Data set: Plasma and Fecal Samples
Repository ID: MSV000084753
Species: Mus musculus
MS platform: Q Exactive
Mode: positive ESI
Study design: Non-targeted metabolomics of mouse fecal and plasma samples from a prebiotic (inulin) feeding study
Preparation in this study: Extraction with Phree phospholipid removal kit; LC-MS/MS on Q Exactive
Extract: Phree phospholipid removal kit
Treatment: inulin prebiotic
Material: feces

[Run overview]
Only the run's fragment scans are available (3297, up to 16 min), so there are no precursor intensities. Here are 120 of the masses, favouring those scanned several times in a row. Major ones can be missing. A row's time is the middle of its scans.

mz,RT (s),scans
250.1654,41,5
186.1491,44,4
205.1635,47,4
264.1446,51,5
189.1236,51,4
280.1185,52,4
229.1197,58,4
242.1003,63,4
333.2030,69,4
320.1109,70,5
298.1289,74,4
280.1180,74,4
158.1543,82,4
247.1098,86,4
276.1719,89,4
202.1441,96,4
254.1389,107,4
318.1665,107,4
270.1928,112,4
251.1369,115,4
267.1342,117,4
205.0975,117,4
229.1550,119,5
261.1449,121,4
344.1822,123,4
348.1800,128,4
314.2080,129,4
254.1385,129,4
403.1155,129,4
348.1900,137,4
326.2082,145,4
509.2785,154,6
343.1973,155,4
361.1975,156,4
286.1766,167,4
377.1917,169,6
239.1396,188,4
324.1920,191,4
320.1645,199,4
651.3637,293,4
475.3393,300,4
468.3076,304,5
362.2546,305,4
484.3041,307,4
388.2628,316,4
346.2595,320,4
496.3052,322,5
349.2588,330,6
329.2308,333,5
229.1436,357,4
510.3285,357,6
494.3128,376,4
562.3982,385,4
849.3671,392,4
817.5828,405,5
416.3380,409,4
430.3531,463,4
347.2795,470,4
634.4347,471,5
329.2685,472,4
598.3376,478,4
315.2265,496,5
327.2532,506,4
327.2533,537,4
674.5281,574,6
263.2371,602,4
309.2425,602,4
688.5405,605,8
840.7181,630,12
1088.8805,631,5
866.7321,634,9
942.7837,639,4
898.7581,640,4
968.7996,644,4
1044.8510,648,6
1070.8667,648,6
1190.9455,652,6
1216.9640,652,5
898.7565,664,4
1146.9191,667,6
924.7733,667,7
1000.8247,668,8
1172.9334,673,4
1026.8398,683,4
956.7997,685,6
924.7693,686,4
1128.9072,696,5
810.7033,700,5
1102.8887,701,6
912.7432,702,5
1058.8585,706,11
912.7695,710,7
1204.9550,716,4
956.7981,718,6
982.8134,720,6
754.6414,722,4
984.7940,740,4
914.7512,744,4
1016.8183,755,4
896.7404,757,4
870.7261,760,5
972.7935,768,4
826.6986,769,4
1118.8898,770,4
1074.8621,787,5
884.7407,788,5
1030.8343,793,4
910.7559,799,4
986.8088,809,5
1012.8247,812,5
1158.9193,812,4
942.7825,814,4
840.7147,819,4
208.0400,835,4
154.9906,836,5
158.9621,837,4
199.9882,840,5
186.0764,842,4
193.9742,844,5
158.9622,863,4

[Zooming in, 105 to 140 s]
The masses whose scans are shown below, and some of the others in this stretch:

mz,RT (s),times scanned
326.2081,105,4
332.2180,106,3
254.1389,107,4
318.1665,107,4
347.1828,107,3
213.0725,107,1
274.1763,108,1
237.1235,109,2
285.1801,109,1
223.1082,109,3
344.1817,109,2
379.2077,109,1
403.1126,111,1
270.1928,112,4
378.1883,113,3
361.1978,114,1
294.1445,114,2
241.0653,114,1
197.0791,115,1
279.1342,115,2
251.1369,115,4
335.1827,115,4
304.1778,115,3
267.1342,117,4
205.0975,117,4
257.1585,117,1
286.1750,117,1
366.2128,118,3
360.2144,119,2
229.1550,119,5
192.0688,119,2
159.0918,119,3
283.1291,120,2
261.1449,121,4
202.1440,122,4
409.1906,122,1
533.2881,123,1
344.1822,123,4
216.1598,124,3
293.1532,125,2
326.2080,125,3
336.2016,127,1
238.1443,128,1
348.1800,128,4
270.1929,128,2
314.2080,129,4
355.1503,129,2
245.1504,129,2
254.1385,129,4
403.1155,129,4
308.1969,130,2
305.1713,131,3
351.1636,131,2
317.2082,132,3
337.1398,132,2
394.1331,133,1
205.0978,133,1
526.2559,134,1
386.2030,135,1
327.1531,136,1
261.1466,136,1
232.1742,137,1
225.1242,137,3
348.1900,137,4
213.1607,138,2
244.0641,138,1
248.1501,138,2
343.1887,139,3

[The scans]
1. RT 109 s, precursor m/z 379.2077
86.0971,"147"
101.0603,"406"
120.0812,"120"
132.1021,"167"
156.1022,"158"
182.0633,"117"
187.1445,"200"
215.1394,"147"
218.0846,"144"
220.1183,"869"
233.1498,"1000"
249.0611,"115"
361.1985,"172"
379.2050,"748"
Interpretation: Precursor loses H2O to 361.1985, C6H10O4 to 233.1498. Tentative formulas, best first: C16H31N2O8+, score 0.76. The first would be C16H30N2O8 as [M+H]+. Under C16H31N2O8+: fragments: 361.1985 C16H29N2O7+, 249.0611 C9H13O8+, 233.1498 C10H21N2O4+, 220.1183 C9H18NO5+, 215.1394 C10H19N2O3+, 187.1445 C9H19N2O2+, 156.1022 C8H14NO2+, 132.1021 C6H14NO2+, 120.0812 C8H10N+, 101.0603 C5H9O2+, 86.0971 C5H12N+.

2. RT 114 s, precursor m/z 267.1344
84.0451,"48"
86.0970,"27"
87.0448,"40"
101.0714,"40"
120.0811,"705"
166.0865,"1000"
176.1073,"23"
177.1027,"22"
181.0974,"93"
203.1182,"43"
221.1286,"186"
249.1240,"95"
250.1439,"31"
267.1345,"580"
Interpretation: Likely H-Thr-Phe-OH, CC(O)C(N)C(=O)NC(Cc1ccccc1)C(=O)O or a close isomer (C13H18N2O4, [M+H]+).
Fragment ions:
  84.0451 C4H6NO+
  120.0811 C8H10N+
  166.0865 C9H12NO2+
  181.0974 C9H13N2O2+ (loss of C4H6O2)
  203.1182 C12H15N2O+ (loss of CH2O2 + H2O)
  221.1286 C12H17N2O2+ (loss of CH2O2)
  249.1240 C13H17N2O3+ (loss of H2O)
  267.1345 C13H19N2O4+ (precursor)

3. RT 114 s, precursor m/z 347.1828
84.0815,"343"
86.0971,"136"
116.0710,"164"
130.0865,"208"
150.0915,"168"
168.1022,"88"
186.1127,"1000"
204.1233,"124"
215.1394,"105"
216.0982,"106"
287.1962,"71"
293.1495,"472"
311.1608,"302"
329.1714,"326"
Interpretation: Likely formula C15H26N2O7 ([M+H]+, ion C15H27N2O7+).
Fragment ions:
  84.0815 C5H10N+
  86.0971 C5H12N+
  116.0710 C5H10NO2+
  130.0865 C6H12NO2+
  150.0915 C9H12NO+
  168.1022 C9H14NO2+
  186.1127 C9H16NO3+
  204.1233 C9H18NO4+
  215.1394 C10H19N2O3+
  293.1495 C15H21N2O4+ (loss of 3 H2O)
  311.1608 C15H23N2O5+ (loss of 2 H2O)
  329.1714 C15H25N2O6+ (loss of H2O)

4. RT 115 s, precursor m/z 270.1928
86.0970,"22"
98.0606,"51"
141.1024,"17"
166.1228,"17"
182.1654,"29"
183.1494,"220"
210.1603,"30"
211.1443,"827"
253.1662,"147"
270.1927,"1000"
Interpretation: Tentatively cyclo(L-Leu-Arg), CC(C)CC1NC(=O)C(CCCNC(=N)N)NC1=O or a related isomer (C12H23N5O2, [M+H]+). Class: Carboxylic acids and derivatives.
Fragment ions:
  98.0606 C5H8NO+
  183.1494 C10H19N2O+ (loss of C2H5N3O)
  211.1443 C11H19N2O2+ (loss of CH5N3)
  253.1662 C12H21N4O2+ (loss of NH3)
  270.1927 C12H24N5O2+ (precursor)
Ranked candidates for C12H23N5O2 [M+H]+:
  cyclo(L-Leu-Arg), CC(C)CC1NC(=O)C(CCCNC(=N)N)NC1=O: 36%
  CCC(C)C1NC(=O)C(CCCNC(=N)N)NC1=O (in silico): 8%
  not listed: 56%

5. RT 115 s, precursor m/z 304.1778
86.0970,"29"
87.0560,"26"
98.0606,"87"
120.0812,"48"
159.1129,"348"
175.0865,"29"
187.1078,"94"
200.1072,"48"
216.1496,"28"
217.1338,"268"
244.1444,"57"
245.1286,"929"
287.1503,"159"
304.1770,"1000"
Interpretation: Best ion formula, uncertain: C15H22N5O2+. A better scan would help confirm this.
Fragment ions:
  98.0606 C5H8NO+
  120.0812 C8H10N+
  159.1129 C7H15N2O2+
  200.1072 C13H14NO+
  217.1338 C13H17N2O+ (loss of C2H5N3O)
  244.1444 C14H18N3O+ (loss of CH4N2O)
  245.1286 C14H17N2O2+ (loss of CH5N3)
  287.1503 C15H19N4O2+ (loss of NH3)
  304.1770 C15H22N5O2+ (precursor)
Ranked candidates for C15H21N5O2 [M+H]+:
  N=C(N)NCCCC1NC(=O)C(Cc2ccccc2)NC1=O: 47%
  not listed: 53%

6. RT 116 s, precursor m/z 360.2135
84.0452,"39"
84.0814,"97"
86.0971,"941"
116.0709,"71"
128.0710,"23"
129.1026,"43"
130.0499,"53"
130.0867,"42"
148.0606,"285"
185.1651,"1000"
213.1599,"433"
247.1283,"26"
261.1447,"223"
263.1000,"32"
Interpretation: Likely formula C16H29N3O6 ([M+H]+, ion C16H30N3O6+).
Fragment ions:
  84.0814 C5H10N+
  86.0971 C5H12N+
  116.0709 C5H10NO2+
  129.1026 C6H13N2O+
  130.0499 C5H8NO3+
  130.0867 C6H12NO2+
  148.0606 C5H10NO4+
  185.1651 C10H21N2O+
  213.1599 C11H21N2O2+
  261.1447 C11H21N2O5+ (loss of C5H9NO)
Ranked candidates for C16H29N3O6 [M+H]+:
  Leu-Val-Glu, CC(C)CC(N)C(=O)NC(C(=O)NC(CCC(=O)O)C(=O)O)C(C)C: 18%
  Ile-Val-Glu, CCC(C)C(N)C(=O)NC(C(=O)NC(CCC(=O)O)C(=O)O)C(C)C: 9%
  Val-Leu-Glu, CC(C)CC(NC(=O)C(N)C(C)C)C(=O)NC(CCC(=O)O)C(=O)O: 4%
  not listed: 69%

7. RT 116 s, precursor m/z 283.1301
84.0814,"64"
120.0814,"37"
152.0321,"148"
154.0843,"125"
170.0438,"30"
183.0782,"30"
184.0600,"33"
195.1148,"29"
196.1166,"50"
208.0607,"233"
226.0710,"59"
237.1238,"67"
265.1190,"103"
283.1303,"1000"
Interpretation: Precursor loses H2O to 265.1190, CH2O2 to 237.1238. Small ions: 120.0814 C8H10N+, 84.0814 C5H10N+.

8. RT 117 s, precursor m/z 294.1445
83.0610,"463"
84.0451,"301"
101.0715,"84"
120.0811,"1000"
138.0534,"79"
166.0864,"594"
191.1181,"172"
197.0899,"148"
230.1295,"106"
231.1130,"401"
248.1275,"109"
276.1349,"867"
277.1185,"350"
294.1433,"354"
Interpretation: Tentatively Gln-Phe, NC(=O)CCC(N)C(=O)NC(Cc1ccccc1)C(=O)O or a related isomer (C14H19N3O4, [M+H]+).
Fragment ions:
  83.0610 C4H7N2+
  84.0451 C4H6NO+
  101.0715 C4H9N2O+
  120.0811 C8H10N+
  166.0864 C9H12NO2+
  191.1181 C11H15N2O+
  230.1295 C13H16N3O+ (loss of CH2O2 + H2O)
  231.1130 C13H15N2O2+ (loss of CH5NO2)
  276.1349 C14H18N3O3+ (loss of H2O)
  277.1185 C14H17N2O4+ (loss of NH3)
  294.1433 C14H20N3O4+ (precursor)

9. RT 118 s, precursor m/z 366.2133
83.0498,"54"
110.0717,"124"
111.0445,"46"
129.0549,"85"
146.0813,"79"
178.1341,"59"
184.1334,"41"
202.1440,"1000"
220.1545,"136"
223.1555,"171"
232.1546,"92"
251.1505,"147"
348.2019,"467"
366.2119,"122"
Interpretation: Precursor loses H2O to 348.2019, C6H10O4 to 220.1545. Tentative formulas, best first: C16H32NO8+, score 0.53. Under C16H32NO8+: fragment formulas: 348.2019 C16H30NO7+, 251.1505 C11H23O6+, 232.1546 C11H22NO4+, 223.1555 C10H23O5+, 220.1545 C10H22NO4+, 202.1440 C10H20NO3+, 184.1334 C10H18NO2+, 146.0813 C6H12NO3+, 129.0549 C6H9O3+, 111.0445 C6H7O2+, 83.0498 C5H7O+.

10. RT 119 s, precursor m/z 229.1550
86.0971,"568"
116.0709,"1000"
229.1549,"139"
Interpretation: Tentatively H-Ile-Pro-OH, CCC(C)C(N)C(=O)N1CCCC1C(=O)O or a related isomer (C11H20N2O3, [M+H]+). Class: Carboxylic acids and derivatives.
Fragment ions:
  86.0971 C5H12N+
  116.0709 C5H10NO2+
  229.1549 C11H21N2O3+ (precursor)
Ranked candidates for C11H20N2O3 [M+H]+:
  H-Ile-Pro-OH, CCC(C)C(N)C(=O)N1CCCC1C(=O)O: 43%
  Leucylproline, CC(C)CC(N)C(=O)N1CCCC1C(=O)O: 24%
  not listed: 33%

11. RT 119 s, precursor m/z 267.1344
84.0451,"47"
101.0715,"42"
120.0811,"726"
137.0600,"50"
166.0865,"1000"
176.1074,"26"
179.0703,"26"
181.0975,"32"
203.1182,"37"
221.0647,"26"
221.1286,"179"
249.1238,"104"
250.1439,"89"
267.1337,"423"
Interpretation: Likely H-Thr-Phe-OH, CC(O)C(N)C(=O)NC(Cc1ccccc1)C(=O)O or a close isomer (C13H18N2O4, [M+H]+).
Fragment ions:
  84.0451 C4H6NO+
  101.0715 C4H9N2O+
  120.0811 C8H10N+
  137.0600 C8H9O2+
  166.0865 C9H12NO2+
  221.1286 C12H17N2O2+ (loss of CH2O2)
  249.1238 C13H17N2O3+ (loss of H2O)
  267.1337 C13H19N2O4+ (precursor)

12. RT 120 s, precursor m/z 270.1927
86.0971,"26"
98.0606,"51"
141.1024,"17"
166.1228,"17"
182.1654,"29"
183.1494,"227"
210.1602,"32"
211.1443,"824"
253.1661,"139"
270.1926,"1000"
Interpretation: Tentatively cyclo(L-Leu-Arg), CC(C)CC1NC(=O)C(CCCNC(=N)N)NC1=O or a related isomer (C12H23N5O2, [M+H]+).
Fragment ions:
  98.0606 C5H8NO+
  183.1494 C10H19N2O+ (loss of C2H5N3O)
  211.1443 C11H19N2O2+ (loss of CH5N3)
  253.1661 C12H21N4O2+ (loss of NH3)
  270.1926 C12H24N5O2+ (precursor)
Ranked candidates for C12H23N5O2 [M+H]+:
  cyclo(L-Leu-Arg), CC(C)CC1NC(=O)C(CCCNC(=N)N)NC1=O: 36%
  CCC(C)C1NC(=O)C(CCCNC(=N)N)NC1=O (in silico): 8%
  not listed: 56%

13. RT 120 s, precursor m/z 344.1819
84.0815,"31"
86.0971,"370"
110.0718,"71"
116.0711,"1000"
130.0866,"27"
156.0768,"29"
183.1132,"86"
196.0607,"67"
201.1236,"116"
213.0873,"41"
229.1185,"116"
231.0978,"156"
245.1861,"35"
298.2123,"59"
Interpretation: Likely formula C15H25N3O6 ([M+H]+, ion C15H26N3O6+). Class: Polypeptides.
Fragment ions:
  86.0971 C5H12N+
  110.0718 C5H8N3+
  116.0711 C5H10NO2+
  183.1132 C9H15N2O2+
  196.0607 C9H10NO4+
  201.1236 C9H17N2O3+
  213.0873 C9H13N2O4+
  229.1185 C10H17N2O4+
  231.0978 C9H15N2O5+
Ranked candidates for C15H25N3O6 [M+H]+:
  Ile-Asp-Pro, CCC(C)C(N)C(=O)NC(CC(=O)O)C(=O)N1CCCC1C(=O)O: 18%
  Leu-Asp-Pro, CC(C)CC(N)C(=O)NC(CC(=O)O)C(=O)N1CCCC1C(=O)O: 17%
  not listed: 65%

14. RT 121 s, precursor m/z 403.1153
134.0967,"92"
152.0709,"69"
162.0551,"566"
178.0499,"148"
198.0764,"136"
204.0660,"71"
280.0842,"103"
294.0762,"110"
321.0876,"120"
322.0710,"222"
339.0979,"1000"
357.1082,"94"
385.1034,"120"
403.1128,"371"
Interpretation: Likely formula C19H18N2O8 ([M+H]+, ion C19H19N2O8+). Class: Carboxylic acids and derivatives.
Fragment ions:
  134.0967 C9H12N+
  152.0709 C8H10NO2+
  162.0551 C9H8NO2+
  178.0499 C9H8NO3+
  198.0764 C9H12NO4+
  204.0660 C11H10NO3+
  280.0842 C16H12N2O3+•
  294.0762 C17H12NO4+
  321.0876 C18H13N2O4+
  322.0710 C18H12NO5+
  339.0979 C18H15N2O5+ (loss of CH2O2 + H2O)
  357.1082 C18H17N2O6+ (loss of CH2O2)
  385.1034 C19H17N2O7+ (loss of H2O)
  403.1128 C19H19N2O8+ (precursor)

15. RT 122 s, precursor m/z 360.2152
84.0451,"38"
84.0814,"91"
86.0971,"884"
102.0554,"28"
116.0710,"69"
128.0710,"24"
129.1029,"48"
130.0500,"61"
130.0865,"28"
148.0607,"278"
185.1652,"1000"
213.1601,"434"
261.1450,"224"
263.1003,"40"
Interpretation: Likely formula C16H29N3O6 ([M+H]+, ion C16H30N3O6+).
Fragment ions:
  84.0814 C5H10N+
  86.0971 C5H12N+
  116.0710 C5H10NO2+
  129.1029 C6H13N2O+
  130.0500 C5H8NO3+
  148.0607 C5H10NO4+
  185.1652 C10H21N2O+
  213.1601 C11H21N2O2+
  261.1450 C11H21N2O5+ (loss of C5H9NO)
Ranked candidates for C16H29N3O6 [M+H]+:
  Leu-Val-Glu, CC(C)CC(N)C(=O)NC(C(=O)NC(CCC(=O)O)C(=O)O)C(C)C: 18%
  Ile-Val-Glu, CCC(C)C(N)C(=O)NC(C(=O)NC(CCC(=O)O)C(=O)O)C(C)C: 9%
  Val-Leu-Glu, CC(C)CC(NC(=O)C(N)C(C)C)C(=O)NC(CCC(=O)O)C(=O)O: 4%
  not listed: 69%

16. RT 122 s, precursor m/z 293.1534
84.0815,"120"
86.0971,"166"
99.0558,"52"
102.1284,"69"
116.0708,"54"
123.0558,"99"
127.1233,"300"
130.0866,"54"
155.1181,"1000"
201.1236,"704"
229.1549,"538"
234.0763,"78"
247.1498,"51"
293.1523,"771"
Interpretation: Tentative formulas, best first: C12H25N2O4S+, score 0.88. The first would be C12H24N2O4S as [M+H]+. Under C12H25N2O4S+: fragment formulas: 229.1549 C11H21N2O3+, 201.1236 C9H17N2O3+, 155.1181 C8H15N2O+, 130.0866 C6H12NO2+, 127.1233 C7H15N2+, 123.0558 C6H7N2O+, 116.0708 C5H10NO2+, 102.1284 C6H16N+, 99.0558 C4H7N2O+, 86.0971 C5H12N+, 84.0815 C5H10N+.

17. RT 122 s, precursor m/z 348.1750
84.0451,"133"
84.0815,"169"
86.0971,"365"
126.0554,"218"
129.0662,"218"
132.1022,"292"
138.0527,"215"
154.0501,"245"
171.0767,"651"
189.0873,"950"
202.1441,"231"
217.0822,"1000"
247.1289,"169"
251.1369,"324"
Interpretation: Likely formula C14H25N3O7 ([M+H]+, ion C14H26N3O7+).
Fragment ions:
  84.0451 C4H6NO+
  84.0815 C5H10N+
  86.0971 C5H12N+
  126.0554 C6H8NO2+
  129.0662 C5H9N2O2+
  132.1022 C6H14NO2+
  154.0501 C7H8NO3+
  171.0767 C7H11N2O3+
  189.0873 C7H13N2O4+
  202.1441 C10H20NO3+
  217.0822 C8H13N2O5+
  247.1289 C10H19N2O5+

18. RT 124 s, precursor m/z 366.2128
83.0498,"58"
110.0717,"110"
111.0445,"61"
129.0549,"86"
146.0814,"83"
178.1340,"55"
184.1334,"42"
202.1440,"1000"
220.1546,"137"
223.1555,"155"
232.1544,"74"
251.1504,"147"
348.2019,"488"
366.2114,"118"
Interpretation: Precursor loses H2O to 348.2019, C6H10O4 to 220.1546. Tentative formulas, best first: C16H32NO8+, score 0.86. Under C16H32NO8+: assigned product ions: 348.2019 C16H30NO7+, 251.1504 C11H23O6+, 232.1544 C11H22NO4+, 223.1555 C10H23O5+, 220.1546 C10H22NO4+, 202.1440 C10H20NO3+, 184.1334 C10H18NO2+, 146.0814 C6H12NO3+, 129.0549 C6H9O3+, 111.0445 C6H7O2+, 83.0498 C5H7O+.

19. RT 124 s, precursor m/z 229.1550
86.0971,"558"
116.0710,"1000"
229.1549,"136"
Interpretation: Tentatively H-Ile-Pro-OH, CCC(C)C(N)C(=O)N1CCCC1C(=O)O or a related isomer (C11H20N2O3, [M+H]+). Class: Carboxylic acids and derivatives.
Fragment ions:
  86.0971 C5H12N+
  116.0710 C5H10NO2+
  229.1549 C11H21N2O3+ (precursor)
Ranked candidates for C11H20N2O3 [M+H]+:
  H-Ile-Pro-OH, CCC(C)C(N)C(=O)N1CCCC1C(=O)O: 43%
  Leucylproline, CC(C)CC(N)C(=O)N1CCCC1C(=O)O: 24%
  not listed: 33%

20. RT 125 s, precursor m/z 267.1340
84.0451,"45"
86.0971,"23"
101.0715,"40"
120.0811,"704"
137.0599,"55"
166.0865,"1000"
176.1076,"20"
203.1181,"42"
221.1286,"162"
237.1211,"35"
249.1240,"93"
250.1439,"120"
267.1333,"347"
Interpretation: Likely H-Thr-Phe-OH, CC(O)C(N)C(=O)NC(Cc1ccccc1)C(=O)O or a close isomer (C13H18N2O4, [M+H]+).
Fragment ions:
  84.0451 C4H6NO+
  120.0811 C8H10N+
  137.0599 C8H9O2+
  166.0865 C9H12NO2+
  203.1181 C12H15N2O+ (loss of CH2O2 + H2O)
  221.1286 C12H17N2O2+ (loss of CH2O2)
  249.1240 C13H17N2O3+ (loss of H2O)
  267.1333 C13H19N2O4+ (precursor)

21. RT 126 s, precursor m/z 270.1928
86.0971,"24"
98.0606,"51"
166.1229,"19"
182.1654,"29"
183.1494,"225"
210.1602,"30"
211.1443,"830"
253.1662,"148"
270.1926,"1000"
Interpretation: Tentatively cyclo(L-Leu-Arg), CC(C)CC1NC(=O)C(CCCNC(=N)N)NC1=O or a related isomer (C12H23N5O2, [M+H]+).
Fragment ions:
  98.0606 C5H8NO+
  183.1494 C10H19N2O+ (loss of C2H5N3O)
  211.1443 C11H19N2O2+ (loss of CH5N3)
  253.1662 C12H21N4O2+ (loss of NH3)
  270.1926 C12H24N5O2+ (precursor)
Ranked candidates for C12H23N5O2 [M+H]+:
  cyclo(L-Leu-Arg), CC(C)CC1NC(=O)C(CCCNC(=N)N)NC1=O: 36%
  CCC(C)C1NC(=O)C(CCCNC(=N)N)NC1=O (in silico): 8%
  not listed: 56%

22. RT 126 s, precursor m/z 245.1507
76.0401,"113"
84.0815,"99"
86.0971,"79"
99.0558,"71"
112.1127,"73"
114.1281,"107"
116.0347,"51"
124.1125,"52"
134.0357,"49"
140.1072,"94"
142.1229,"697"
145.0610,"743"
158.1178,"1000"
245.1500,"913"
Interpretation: Likely formula C11H20N2O4 ([M+H]+, ion C11H21N2O4+).
Fragment ions:
  76.0401 C2H6NO2+
  84.0815 C5H10N+
  86.0971 C5H12N+
  99.0558 C4H7N2O+
  112.1127 C7H14N+
  114.1281 C7H16N+
  116.0347 C4H6NO3+
  124.1125 C8H14N+
  140.1072 C8H14NO+
  142.1229 C8H16NO+
  145.0610 C5H9N2O3+
  158.1178 C8H16NO2+ (loss of C3H5NO2)
  245.1500 C11H21N2O4+ (precursor)

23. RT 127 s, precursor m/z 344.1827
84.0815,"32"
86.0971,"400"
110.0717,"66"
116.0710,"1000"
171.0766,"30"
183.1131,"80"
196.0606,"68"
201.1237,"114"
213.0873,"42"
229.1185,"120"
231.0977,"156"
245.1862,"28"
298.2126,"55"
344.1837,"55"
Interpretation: Likely formula C15H25N3O6 ([M+H]+, ion C15H26N3O6+).
Fragment ions:
  86.0971 C5H12N+
  110.0717 C5H8N3+
  116.0710 C5H10NO2+
  183.1131 C9H15N2O2+
  196.0606 C9H10NO4+
  201.1237 C9H17N2O3+
  213.0873 C9H13N2O4+
  229.1185 C10H17N2O4+
  231.0977 C9H15N2O5+
  344.1837 C15H26N3O6+ (precursor)
Ranked candidates for C15H25N3O6 [M+H]+:
  Ile-Asp-Pro, CCC(C)C(N)C(=O)NC(CC(=O)O)C(=O)N1CCCC1C(=O)O: 18%
  Leu-Asp-Pro, CC(C)CC(N)C(=O)NC(CC(=O)O)C(=O)N1CCCC1C(=O)O: 17%
  not listed: 65%

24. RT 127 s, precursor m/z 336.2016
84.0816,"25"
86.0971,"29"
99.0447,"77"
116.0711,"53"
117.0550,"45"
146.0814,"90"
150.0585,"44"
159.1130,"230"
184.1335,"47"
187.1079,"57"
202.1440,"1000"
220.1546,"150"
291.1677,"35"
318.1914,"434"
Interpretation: C15H30NO7+ fits the precursor's mass; [M+H]+ of C15H29NO7. Structure not assigned.
Fragment ions:
  99.0447 C5H7O2+
  116.0711 C5H10NO2+
  117.0550 C5H9O3+
  146.0814 C6H12NO3+
  184.1335 C10H18NO2+
  202.1440 C10H20NO3+
  220.1546 C10H22NO4+
  318.1914 C15H28NO6+ (loss of H2O)

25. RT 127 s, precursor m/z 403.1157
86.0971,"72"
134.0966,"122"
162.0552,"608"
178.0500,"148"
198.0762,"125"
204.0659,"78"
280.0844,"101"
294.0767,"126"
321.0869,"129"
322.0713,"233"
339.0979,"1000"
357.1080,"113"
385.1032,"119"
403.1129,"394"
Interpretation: Likely formula C19H18N2O8 ([M+H]+, ion C19H19N2O8+). Class: Carboxylic acids and derivatives.
Fragment ions:
  86.0971 C5H12N+
  134.0966 C9H12N+
  162.0552 C9H8NO2+
  178.0500 C9H8NO3+
  198.0762 C9H12NO4+
  204.0659 C11H10NO3+
  280.0844 C16H12N2O3+•
  294.0767 C17H12NO4+
  321.0869 C18H13N2O4+
  322.0713 C18H12NO5+
  339.0979 C18H15N2O5+ (loss of CH2O2 + H2O)
  357.1080 C18H17N2O6+ (loss of CH2O2)
  385.1032 C19H17N2O7+ (loss of H2O)
  403.1129 C19H19N2O8+ (precursor)

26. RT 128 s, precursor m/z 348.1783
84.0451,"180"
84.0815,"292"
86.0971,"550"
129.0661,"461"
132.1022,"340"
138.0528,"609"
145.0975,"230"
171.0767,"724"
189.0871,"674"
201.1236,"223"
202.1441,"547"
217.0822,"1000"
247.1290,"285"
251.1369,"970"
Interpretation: Likely formula C14H25N3O7 ([M+H]+, ion C14H26N3O7+). A better scan would help confirm this.
Fragment ions:
  84.0451 C4H6NO+
  84.0815 C5H10N+
  86.0971 C5H12N+
  129.0661 C5H9N2O2+
  132.1022 C6H14NO2+
  145.0975 C6H13N2O2+
  171.0767 C7H11N2O3+
  189.0871 C7H13N2O4+
  201.1236 C9H17N2O3+
  202.1441 C10H20NO3+
  217.0822 C8H13N2O5+
  247.1290 C10H19N2O5+

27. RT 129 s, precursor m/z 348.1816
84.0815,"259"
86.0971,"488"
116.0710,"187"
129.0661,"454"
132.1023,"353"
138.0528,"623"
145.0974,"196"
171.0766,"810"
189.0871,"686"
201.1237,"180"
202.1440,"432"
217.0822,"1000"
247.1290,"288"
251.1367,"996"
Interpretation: Small ions: 171.0766 C7H11N2O3+, 145.0974 C6H13N2O2+, 132.1023 C6H14NO2+, 129.0661 C5H9N2O2+, 116.0710 C5H10NO2+, 86.0971 C5H12N+, 84.0815 C5H10N+.

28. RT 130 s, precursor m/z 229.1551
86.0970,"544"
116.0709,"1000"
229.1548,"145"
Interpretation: Tentatively H-Ile-Pro-OH, CCC(C)C(N)C(=O)N1CCCC1C(=O)O or a related isomer (C11H20N2O3, [M+H]+).
Fragment ions:
  86.0970 C5H12N+
  116.0709 C5H10NO2+
  229.1548 C11H21N2O3+ (precursor)
Ranked candidates for C11H20N2O3 [M+H]+:
  H-Ile-Pro-OH, CCC(C)C(N)C(=O)N1CCCC1C(=O)O: 43%
  Leucylproline, CC(C)CC(N)C(=O)N1CCCC1C(=O)O: 23%
  not listed: 34%

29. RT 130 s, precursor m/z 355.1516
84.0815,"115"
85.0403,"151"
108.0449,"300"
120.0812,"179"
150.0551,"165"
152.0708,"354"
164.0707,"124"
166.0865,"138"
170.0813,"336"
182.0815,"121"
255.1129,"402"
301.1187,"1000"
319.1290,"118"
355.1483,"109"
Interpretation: Likely formula C16H22N2O7 ([M+H]+, ion C16H23N2O7+).
Fragment ions:
  84.0815 C5H10N+
  85.0403 C3H5N2O+
  108.0449 C6H6NO+
  120.0812 C8H10N+
  150.0551 C8H8NO2+
  152.0708 C8H10NO2+
  164.0707 C9H10NO2+
  166.0865 C9H12NO2+
  170.0813 C8H12NO3+
  182.0815 C9H12NO3+
  255.1129 C15H15N2O2+
  301.1187 C16H17N2O4+ (loss of 3 H2O)
  319.1290 C16H19N2O5+ (loss of 2 H2O)
  355.1483 C16H23N2O7+ (precursor)

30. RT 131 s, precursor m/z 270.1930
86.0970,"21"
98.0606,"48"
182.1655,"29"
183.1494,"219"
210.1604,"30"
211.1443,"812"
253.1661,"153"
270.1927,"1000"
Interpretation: Tentatively cyclo(L-Leu-Arg), CC(C)CC1NC(=O)C(CCCNC(=N)N)NC1=O or a related isomer (C12H23N5O2, [M+H]+).
Fragment ions:
  98.0606 C5H8NO+
  183.1494 C10H19N2O+ (loss of C2H5N3O)
  211.1443 C11H19N2O2+ (loss of CH5N3)
  253.1661 C12H21N4O2+ (loss of NH3)
  270.1927 C12H24N5O2+ (precursor)
Ranked candidates for C12H23N5O2 [M+H]+:
  cyclo(L-Leu-Arg), CC(C)CC1NC(=O)C(CCCNC(=N)N)NC1=O: 36%
  CCC(C)C1NC(=O)C(CCCNC(=N)N)NC1=O (in silico): 8%
  not listed: 56%

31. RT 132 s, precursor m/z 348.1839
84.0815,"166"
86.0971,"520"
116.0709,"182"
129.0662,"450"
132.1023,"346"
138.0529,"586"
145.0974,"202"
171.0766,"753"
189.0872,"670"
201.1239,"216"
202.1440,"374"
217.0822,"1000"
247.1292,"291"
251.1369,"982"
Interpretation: Small ions: 145.0974 C6H13N2O2+, 132.1023 C6H14NO2+, 129.0662 C5H9N2O2+, 116.0709 C5H10NO2+, 86.0971 C5H12N+, 84.0815 C5H10N+.

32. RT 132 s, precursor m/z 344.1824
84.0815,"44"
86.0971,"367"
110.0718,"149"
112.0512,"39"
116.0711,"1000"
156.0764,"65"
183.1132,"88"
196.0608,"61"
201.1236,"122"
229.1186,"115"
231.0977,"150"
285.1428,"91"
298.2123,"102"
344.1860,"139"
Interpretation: Likely formula C15H25N3O6 ([M+H]+, ion C15H26N3O6+).
Fragment ions:
  84.0815 C5H10N+
  86.0971 C5H12N+
  110.0718 C5H8N3+
  116.0711 C5H10NO2+
  156.0764 C6H10N3O2+
  183.1132 C9H15N2O2+
  196.0608 C9H10NO4+
  201.1236 C9H17N2O3+
  229.1186 C10H17N2O4+
  231.0977 C9H15N2O5+
  344.1860 C15H26N3O6+ (precursor)
Ranked candidates for C15H25N3O6 [M+H]+:
  Ile-Asp-Pro, CCC(C)C(N)C(=O)NC(CC(=O)O)C(=O)N1CCCC1C(=O)O: 18%
  Leu-Asp-Pro, CC(C)CC(N)C(=O)NC(CC(=O)O)C(=O)N1CCCC1C(=O)O: 17%
  not listed: 65%

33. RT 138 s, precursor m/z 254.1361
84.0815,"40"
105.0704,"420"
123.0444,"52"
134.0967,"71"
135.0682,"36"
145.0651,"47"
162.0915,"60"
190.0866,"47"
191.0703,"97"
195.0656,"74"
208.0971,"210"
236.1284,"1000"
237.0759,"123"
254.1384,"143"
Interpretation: Best ion formula, uncertain: C13H20NO4+.
Fragment ions:
  105.0704 C8H9+
  123.0444 C7H7O2+
  134.0967 C9H12N+
  145.0651 C10H9O+
  162.0915 C10H12NO+ (loss of C3H8O3)
  190.0866 C11H12NO2+
  191.0703 C11H11O3+
  195.0656 C10H11O4+ (loss of C3H9N)
  208.0971 C11H14NO3+ (loss of C2H6O)
  236.1284 C13H18NO3+ (loss of H2O)
  254.1384 C13H20NO4+ (precursor)

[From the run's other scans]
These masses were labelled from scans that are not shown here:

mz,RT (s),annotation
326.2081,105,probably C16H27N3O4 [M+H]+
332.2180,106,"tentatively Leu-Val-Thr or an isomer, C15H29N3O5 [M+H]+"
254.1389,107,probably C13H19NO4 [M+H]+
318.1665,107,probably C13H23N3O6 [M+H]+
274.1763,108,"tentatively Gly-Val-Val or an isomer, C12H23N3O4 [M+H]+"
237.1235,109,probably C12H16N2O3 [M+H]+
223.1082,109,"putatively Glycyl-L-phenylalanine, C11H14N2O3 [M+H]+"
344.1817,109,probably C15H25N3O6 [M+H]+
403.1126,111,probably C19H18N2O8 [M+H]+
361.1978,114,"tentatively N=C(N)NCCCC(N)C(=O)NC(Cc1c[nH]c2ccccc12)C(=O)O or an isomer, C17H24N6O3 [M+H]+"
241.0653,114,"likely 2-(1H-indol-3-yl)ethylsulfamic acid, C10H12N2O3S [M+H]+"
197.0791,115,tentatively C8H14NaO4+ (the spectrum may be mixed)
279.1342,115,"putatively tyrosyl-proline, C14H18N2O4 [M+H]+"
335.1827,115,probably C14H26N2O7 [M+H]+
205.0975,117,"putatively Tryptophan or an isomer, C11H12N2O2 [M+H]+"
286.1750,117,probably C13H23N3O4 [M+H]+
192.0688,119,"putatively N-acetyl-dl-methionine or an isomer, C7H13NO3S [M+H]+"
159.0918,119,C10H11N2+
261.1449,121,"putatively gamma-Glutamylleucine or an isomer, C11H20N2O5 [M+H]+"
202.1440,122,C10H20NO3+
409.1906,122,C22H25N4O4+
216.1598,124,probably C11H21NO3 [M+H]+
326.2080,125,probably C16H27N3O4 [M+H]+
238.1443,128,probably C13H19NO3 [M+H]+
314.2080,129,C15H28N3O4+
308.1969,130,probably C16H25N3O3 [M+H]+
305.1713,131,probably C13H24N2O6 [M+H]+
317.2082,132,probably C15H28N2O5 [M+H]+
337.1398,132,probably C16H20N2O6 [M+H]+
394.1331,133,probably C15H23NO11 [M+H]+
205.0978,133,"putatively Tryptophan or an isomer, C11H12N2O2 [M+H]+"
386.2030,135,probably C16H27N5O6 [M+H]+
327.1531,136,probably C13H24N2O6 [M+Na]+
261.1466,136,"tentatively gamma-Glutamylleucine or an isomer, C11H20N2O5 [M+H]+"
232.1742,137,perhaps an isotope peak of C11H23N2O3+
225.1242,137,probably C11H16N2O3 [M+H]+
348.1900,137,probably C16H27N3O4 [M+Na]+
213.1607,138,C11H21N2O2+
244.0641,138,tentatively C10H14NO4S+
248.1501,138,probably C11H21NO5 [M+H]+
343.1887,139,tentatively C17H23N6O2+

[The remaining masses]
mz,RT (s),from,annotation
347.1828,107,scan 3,probably C15H26N2O7 [M+H]+
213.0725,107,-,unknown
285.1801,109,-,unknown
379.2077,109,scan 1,unknown
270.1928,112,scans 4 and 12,"tentatively cyclo(L-Leu-Arg) or an isomer, C12H23N5O2 [M+H]+"
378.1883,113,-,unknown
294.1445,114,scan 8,"tentatively Gln-Phe or an isomer, C14H19N3O4 [M+H]+"
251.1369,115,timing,probably [M+Na]+ of the molecule that gives 229.1550 (tentatively H-Ile-Pro-OH or an isomer)
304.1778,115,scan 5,tentatively C15H22N5O2+
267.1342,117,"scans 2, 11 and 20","likely H-Thr-Phe-OH or an isomer, C13H18N2O4 [M+H]+"
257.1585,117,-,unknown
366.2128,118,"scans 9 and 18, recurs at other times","unknown (perhaps background, or a peak's tail)"
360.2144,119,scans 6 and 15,probably C16H29N3O6 [M+H]+
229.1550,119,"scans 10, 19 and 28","tentatively H-Ile-Pro-OH or an isomer, C11H20N2O3 [M+H]+"
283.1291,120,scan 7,unknown
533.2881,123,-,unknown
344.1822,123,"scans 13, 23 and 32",probably C15H25N3O6 [M+H]+
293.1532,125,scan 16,unknown
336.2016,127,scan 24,probably C15H29NO7 [M+H]+
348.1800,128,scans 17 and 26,probably C14H25N3O7 [M+H]+
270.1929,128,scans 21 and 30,"tentatively cyclo(L-Leu-Arg) or an isomer, C12H23N5O2 [M+H]+"
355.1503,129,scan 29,probably C16H22N2O7 [M+H]+
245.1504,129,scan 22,probably C11H20N2O4 [M+H]+
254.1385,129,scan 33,tentatively C13H20NO4+
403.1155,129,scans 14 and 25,probably C19H18N2O8 [M+H]+
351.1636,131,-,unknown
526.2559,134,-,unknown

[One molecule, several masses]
- At 119 s, 2 masses probably come from one molecule, tentatively H-Ile-Pro-OH or an isomer (C11H20N2O3): 229.1550 [M+H]+ and 251.1369 [M+Na]+.